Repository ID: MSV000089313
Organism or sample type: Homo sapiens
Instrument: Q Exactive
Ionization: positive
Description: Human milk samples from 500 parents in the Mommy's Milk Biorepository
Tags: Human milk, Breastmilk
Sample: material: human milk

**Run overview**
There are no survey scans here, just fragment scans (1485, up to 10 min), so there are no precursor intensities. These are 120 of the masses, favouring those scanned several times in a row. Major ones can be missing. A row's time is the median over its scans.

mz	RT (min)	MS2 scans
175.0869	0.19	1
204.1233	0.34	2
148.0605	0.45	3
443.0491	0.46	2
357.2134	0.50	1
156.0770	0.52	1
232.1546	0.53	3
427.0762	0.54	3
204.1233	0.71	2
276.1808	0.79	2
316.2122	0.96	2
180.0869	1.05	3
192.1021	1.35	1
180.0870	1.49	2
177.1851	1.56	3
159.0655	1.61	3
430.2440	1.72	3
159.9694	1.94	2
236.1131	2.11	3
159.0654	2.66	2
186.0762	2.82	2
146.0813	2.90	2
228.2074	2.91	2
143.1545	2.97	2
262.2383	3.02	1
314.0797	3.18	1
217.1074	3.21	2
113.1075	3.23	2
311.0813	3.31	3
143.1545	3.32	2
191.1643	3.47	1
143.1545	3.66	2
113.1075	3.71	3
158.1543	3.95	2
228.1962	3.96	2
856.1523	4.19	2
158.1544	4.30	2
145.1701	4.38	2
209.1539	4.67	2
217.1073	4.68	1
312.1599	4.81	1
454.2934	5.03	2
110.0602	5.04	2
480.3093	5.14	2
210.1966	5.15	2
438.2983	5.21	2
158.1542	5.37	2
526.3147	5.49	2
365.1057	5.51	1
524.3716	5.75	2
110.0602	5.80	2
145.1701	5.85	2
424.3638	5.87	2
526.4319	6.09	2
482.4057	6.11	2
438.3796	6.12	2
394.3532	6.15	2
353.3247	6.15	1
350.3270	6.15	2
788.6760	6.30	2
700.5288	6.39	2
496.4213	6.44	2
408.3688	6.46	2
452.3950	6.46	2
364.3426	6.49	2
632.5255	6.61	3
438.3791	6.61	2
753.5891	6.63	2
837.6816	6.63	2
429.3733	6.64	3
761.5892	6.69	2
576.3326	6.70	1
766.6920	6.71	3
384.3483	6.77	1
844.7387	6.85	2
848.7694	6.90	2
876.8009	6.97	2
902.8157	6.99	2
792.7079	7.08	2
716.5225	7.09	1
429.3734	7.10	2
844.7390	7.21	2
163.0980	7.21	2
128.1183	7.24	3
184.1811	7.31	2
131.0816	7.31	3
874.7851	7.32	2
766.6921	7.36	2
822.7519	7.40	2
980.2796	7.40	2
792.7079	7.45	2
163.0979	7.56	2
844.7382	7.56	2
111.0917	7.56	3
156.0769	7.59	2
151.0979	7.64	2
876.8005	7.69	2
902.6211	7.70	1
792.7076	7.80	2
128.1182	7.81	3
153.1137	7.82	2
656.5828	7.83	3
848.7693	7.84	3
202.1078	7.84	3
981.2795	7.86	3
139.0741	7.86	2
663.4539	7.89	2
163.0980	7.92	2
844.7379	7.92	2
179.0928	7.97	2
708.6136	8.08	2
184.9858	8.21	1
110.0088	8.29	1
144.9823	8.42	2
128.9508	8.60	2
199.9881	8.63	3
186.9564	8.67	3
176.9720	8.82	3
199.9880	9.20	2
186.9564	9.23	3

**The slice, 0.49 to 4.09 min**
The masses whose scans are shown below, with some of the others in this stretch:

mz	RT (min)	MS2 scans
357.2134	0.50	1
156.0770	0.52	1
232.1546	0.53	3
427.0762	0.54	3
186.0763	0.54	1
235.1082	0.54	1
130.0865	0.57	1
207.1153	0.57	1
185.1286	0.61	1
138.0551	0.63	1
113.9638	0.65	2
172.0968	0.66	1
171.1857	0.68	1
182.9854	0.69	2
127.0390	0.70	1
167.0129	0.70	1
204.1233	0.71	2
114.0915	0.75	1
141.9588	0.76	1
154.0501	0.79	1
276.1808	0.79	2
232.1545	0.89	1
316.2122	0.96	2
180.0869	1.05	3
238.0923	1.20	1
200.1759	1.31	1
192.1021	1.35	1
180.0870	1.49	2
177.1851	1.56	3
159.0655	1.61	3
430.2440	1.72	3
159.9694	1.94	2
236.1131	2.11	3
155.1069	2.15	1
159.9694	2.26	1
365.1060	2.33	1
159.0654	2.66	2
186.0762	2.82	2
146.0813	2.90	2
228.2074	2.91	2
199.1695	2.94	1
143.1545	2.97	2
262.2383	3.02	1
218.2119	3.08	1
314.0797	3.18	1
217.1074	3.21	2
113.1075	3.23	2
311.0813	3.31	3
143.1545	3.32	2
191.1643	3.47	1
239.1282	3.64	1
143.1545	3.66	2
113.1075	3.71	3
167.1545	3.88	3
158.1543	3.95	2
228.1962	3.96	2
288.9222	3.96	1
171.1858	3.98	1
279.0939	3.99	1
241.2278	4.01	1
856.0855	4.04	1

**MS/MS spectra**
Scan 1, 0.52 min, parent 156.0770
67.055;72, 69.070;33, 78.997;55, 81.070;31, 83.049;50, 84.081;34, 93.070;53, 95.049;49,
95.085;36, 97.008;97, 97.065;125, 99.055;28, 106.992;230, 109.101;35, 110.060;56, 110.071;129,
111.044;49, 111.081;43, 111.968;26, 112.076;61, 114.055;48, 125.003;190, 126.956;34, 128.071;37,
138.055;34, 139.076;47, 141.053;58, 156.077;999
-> Precursor loses CH2O2 to 110.071. Fragment formulas: 110.071 C5H8N3+, 83.049 C5H7O+, 67.055 C5H7+. Likely formula C6H9N3O2 ([M+H]+, ion C6H10N3O2+).

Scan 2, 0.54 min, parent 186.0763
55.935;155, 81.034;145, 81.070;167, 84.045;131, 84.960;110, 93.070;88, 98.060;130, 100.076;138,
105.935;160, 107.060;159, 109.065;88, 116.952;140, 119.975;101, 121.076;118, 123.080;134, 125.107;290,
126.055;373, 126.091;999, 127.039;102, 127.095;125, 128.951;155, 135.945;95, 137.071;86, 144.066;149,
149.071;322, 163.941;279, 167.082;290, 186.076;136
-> Precursor loses C2H2O to 144.066, C2H4O2 to 126.055, C3H2O3 to 100.076. Best ion formula, uncertain: C8H12NO4+.

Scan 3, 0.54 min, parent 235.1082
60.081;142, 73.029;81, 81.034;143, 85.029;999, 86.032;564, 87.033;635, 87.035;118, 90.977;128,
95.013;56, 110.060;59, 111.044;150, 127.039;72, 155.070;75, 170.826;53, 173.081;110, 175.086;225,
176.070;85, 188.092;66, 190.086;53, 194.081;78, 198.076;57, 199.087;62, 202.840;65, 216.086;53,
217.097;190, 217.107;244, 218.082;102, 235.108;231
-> Precursor loses NH3 to 218.082, H2O to 217.097. Likely formula C12H14N2O3 ([M+H]+, ion C12H15N2O3+).

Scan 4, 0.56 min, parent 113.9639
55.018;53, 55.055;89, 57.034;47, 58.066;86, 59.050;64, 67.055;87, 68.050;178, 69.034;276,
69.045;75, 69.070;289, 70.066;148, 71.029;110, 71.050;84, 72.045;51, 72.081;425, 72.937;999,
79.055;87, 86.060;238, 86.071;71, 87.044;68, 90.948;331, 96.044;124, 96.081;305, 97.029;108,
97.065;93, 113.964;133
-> Probably not a sample metabolite as such: iron adduct ion, FeC2H4NO+. A better scan would help confirm this. (p = 0.95)

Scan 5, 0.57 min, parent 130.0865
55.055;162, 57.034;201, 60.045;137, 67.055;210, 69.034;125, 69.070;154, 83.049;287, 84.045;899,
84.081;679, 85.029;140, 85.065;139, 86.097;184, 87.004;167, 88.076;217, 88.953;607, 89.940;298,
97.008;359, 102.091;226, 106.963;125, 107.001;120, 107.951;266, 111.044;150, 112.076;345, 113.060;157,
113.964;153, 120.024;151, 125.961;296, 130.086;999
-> Precursor loses H2O to 112.076, CO to 102.091, CH2O2 to 84.081, C2H6O to 84.045. Assigned product ions: 112.076 C6H10NO+, 102.091 C5H12NO+, 88.076 C4H10NO+, 84.081 C5H10N+, 84.045 C4H6NO+, 83.049 C5H7O+. Likely formula C6H11NO2 ([M+H]+, ion C6H12NO2+). (p = 0.79)

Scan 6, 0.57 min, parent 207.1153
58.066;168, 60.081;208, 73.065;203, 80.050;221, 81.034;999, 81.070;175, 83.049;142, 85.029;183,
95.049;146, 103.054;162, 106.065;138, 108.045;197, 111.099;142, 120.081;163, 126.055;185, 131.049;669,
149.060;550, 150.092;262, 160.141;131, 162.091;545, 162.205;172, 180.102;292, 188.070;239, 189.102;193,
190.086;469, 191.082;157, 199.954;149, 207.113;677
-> By mass alone: 103.054 C8H7+, 81.070 C6H9+, 73.065 C4H9O+, 60.081 C3H10N+, 58.066 C3H8N+.

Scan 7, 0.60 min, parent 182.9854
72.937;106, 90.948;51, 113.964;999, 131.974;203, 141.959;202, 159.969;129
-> Likely inorganic or metal-containing ion. (p = 0.80)

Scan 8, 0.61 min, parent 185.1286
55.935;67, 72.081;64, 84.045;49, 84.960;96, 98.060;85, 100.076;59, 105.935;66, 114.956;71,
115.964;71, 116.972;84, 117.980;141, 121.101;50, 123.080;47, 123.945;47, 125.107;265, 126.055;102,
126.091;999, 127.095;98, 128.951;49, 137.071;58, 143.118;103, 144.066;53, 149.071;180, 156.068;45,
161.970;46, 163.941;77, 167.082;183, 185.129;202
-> Precursor loses C2H2O to 143.118, C3H9N to 126.055, C2H4O2 to 125.107. Likely formula C9H16N2O2 ([M+H]+, ion C9H17N2O2+). (p = 0.87).
Chance of each structure for C9H16N2O2 [M+H]+: 0.39 N-[3-(2-oxopyrrolidin-1-yl)propyl]acetamide, CC(=O)NCCCN1CCCC1=O; 0.08 N-(4-acetamidobutyl)prop-2-enamide, C=CC(=O)NCCCCNC(C)=O (in silico); 0.53 none of these

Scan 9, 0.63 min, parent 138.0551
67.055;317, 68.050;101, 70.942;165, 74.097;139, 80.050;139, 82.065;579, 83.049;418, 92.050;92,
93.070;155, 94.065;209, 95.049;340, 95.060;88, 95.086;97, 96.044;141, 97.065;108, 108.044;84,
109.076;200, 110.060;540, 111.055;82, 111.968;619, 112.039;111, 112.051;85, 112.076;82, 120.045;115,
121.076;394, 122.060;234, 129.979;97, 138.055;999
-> Precursor loses CO to 110.060, C2H2O to 96.044, HNCO to 95.049, CO2 to 94.065. Assigned product ions: 110.060 C6H8NO+, 83.049 C5H7O+, 82.065 C5H8N+. Composition C7H8NO2+; not identified further. (p = 0.99)

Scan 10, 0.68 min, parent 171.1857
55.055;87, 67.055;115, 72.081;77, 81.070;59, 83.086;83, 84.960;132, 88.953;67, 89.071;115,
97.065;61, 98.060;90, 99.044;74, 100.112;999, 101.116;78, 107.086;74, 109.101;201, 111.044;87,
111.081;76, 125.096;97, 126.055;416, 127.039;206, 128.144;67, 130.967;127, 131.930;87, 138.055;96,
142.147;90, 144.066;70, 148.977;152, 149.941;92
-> Fragments: 100.112 C6H14N+, 83.086 C6H11+, 67.055 C5H7+, 55.055 C4H7+. Likely formula C10H22N2 ([M+H]+, ion C10H23N2+). Much of the strong signal is not assigned to this ion.

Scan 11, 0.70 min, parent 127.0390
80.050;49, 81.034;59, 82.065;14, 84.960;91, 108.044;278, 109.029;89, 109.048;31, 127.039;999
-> Precursor loses H2O to 109.029, CH2O2 to 81.034. Composition C6H7O3+; not identified further.

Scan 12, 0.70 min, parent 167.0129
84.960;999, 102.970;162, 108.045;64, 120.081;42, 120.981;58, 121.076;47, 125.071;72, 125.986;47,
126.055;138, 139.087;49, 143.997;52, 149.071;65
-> Probably not a sample metabolite as such: calcium adduct ion, CaC5H7N2O2+. (p = 0.65)

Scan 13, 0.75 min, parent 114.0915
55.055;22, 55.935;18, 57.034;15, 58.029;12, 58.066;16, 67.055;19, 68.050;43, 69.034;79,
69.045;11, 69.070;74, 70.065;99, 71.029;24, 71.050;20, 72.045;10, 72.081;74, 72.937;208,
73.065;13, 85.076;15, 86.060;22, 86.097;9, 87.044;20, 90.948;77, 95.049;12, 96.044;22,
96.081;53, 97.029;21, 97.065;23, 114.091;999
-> Precursor loses H2O to 96.081, C2H2O to 72.081, CH3NO to 69.070, C2H7N to 69.034. Composition C6H12NO+; not identified further. (p = 1.00).
Chance of each structure for C6H13NO2 [M+H-H2O]+: 0.13 Aminocaproic acid, NCCCCCC(=O)O; 0.04 5-amino-3-methylpentanoic acid, CC(CCN)CC(=O)O; 0.83 none of these

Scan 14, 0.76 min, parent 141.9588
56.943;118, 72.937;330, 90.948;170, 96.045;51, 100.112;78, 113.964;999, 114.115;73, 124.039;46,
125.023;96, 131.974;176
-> Likely inorganic or metal-containing ion. (p = 0.80)

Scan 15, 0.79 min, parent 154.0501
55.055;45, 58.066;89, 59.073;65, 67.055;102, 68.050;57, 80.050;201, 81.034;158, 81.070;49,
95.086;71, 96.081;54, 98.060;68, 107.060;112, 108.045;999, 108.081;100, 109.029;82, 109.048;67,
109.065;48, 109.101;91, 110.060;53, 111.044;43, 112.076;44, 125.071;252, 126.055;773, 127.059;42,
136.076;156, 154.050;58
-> Precursor loses CO to 126.055, CH2O2 to 108.045, C2H2O3 to 80.050. Assigned product ions: 126.055 C6H8NO2+, 108.045 C6H6NO+, 81.034 C5H5O+, 80.050 C5H6N+. Likely formula C7H7NO3 ([M+H]+, ion C7H8NO3+). (p = 0.81)

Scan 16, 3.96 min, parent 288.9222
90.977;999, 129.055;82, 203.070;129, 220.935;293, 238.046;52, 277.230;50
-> Likely inorganic or metal-containing ion. (p = 0.80)

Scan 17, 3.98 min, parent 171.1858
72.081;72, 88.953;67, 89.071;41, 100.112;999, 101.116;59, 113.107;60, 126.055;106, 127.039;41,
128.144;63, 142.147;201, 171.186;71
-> Peaks explained: 128.144 C8H18N+, 113.107 C6H13N2+, 100.112 C6H14N+, 72.081 C4H10N+. Likely formula C10H22N2 ([M+H]+, ion C10H23N2+). (p = 0.88)

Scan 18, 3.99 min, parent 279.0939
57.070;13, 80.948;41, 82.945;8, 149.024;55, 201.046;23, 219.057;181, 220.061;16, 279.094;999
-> Precursor loses C6H6 to 201.046. Best ion formula, uncertain: C18H16OP+.

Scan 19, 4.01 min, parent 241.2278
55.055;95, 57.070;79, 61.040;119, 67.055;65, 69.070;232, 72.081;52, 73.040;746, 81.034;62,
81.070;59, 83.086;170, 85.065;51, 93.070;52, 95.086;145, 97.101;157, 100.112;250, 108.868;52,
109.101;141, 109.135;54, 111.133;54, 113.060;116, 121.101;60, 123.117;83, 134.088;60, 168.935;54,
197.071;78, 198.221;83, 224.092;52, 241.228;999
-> Precursor loses HNCO to 198.221. Fragments: 100.112 C6H14N+, 73.040 C2H5N2O+. Best ion formula, uncertain: C14H29N2O+. (p = 0.55)

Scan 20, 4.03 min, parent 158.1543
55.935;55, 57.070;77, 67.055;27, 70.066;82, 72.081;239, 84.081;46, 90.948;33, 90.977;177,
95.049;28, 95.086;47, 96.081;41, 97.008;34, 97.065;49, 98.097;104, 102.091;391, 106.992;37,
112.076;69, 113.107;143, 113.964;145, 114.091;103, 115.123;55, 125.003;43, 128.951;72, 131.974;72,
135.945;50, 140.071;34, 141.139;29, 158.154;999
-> Precursor loses C4H8 to 102.091. Likely formula C9H19NO ([M+H]+, ion C9H20NO+). (p = 0.88).
Chance of each structure for C9H19NO [M+H]+: 0.11 N-(2-methylpropyl)pentanamide, CCCCC(=O)NCC(C)C; 0.08 3-methyl-N-(2-methylpropyl)butanamide, CC(C)CNC(=O)CC(C)C; 0.04 N,N-dibutylformamide, CCCCN(C=O)CCCC; 0.77 none of these

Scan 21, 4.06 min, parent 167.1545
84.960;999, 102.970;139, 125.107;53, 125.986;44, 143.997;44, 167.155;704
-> Best ion formula, uncertain: C10H19N2+. Another ion of the same compound would help confirm this. Much of the strong signal is not assigned to this ion.

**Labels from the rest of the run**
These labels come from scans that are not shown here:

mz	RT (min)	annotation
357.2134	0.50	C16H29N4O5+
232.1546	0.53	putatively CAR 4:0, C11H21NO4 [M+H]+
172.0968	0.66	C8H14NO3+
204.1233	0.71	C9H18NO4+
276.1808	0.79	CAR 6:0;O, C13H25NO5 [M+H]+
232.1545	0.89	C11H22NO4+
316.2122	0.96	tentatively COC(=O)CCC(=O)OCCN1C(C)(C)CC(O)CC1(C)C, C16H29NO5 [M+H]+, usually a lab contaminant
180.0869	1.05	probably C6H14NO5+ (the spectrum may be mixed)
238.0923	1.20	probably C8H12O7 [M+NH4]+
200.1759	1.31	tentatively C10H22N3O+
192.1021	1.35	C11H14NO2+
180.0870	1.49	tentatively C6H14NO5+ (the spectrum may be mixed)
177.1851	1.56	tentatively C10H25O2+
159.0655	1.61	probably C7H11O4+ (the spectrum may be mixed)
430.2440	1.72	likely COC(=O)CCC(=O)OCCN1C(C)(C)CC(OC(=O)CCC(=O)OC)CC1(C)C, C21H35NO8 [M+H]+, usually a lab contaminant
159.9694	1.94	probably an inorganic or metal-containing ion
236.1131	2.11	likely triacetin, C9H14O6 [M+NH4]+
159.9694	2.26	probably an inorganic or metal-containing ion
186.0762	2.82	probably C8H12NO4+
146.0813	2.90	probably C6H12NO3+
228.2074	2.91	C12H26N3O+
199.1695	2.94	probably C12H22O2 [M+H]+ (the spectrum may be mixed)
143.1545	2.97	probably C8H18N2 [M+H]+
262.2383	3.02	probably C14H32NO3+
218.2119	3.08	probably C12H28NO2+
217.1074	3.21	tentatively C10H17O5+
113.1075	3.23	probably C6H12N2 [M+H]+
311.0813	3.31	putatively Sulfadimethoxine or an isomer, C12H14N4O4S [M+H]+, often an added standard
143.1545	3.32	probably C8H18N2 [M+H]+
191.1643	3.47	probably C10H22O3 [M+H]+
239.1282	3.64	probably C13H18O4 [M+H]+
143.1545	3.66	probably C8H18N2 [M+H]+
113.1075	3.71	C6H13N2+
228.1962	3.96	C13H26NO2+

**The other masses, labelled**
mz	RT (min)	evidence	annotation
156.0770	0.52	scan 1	probably C6H9N3O2 [M+H]+
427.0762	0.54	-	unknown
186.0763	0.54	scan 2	tentatively C8H12NO4+
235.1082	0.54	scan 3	probably C12H14N2O3 [M+H]+
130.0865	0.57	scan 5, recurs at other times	probably C6H11NO2 [M+H]+ (perhaps background, or a peak's tail)
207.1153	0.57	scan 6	unknown
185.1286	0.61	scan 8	probably C9H16N2O2 [M+H]+
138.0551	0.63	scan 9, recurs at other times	C7H8NO2+ (perhaps background, or a peak's tail)
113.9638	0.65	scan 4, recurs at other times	probably an iron adduct ion (perhaps background, or a peak's tail)
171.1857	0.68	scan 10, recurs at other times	probably C10H22N2 [M+H]+ (the spectrum may be mixed) (perhaps background, or a peak's tail)
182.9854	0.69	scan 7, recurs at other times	probably an inorganic or metal-containing ion (perhaps background, or a peak's tail)
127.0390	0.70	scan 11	probably C6H7O3+
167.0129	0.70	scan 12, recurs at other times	probably a calcium adduct ion (perhaps background, or a peak's tail)
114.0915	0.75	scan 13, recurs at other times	C6H12NO+ (perhaps background, or a peak's tail)
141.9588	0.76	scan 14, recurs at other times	probably an inorganic or metal-containing ion (perhaps background, or a peak's tail)
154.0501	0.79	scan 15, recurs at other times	probably C7H7NO3 [M+H]+ (perhaps background, or a peak's tail)
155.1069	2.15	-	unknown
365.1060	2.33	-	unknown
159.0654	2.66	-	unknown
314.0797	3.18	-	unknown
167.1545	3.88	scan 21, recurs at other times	tentatively C10H19N2+ (the spectrum may be mixed) (perhaps background, or a peak's tail)
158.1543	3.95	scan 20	probably C9H19NO [M+H]+
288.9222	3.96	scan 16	probably an inorganic or metal-containing ion
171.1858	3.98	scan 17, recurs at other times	probably C10H22N2 [M+H]+ (perhaps background, or a peak's tail)
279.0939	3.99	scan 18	tentatively C18H16OP+
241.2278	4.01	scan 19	tentatively C14H29N2O+
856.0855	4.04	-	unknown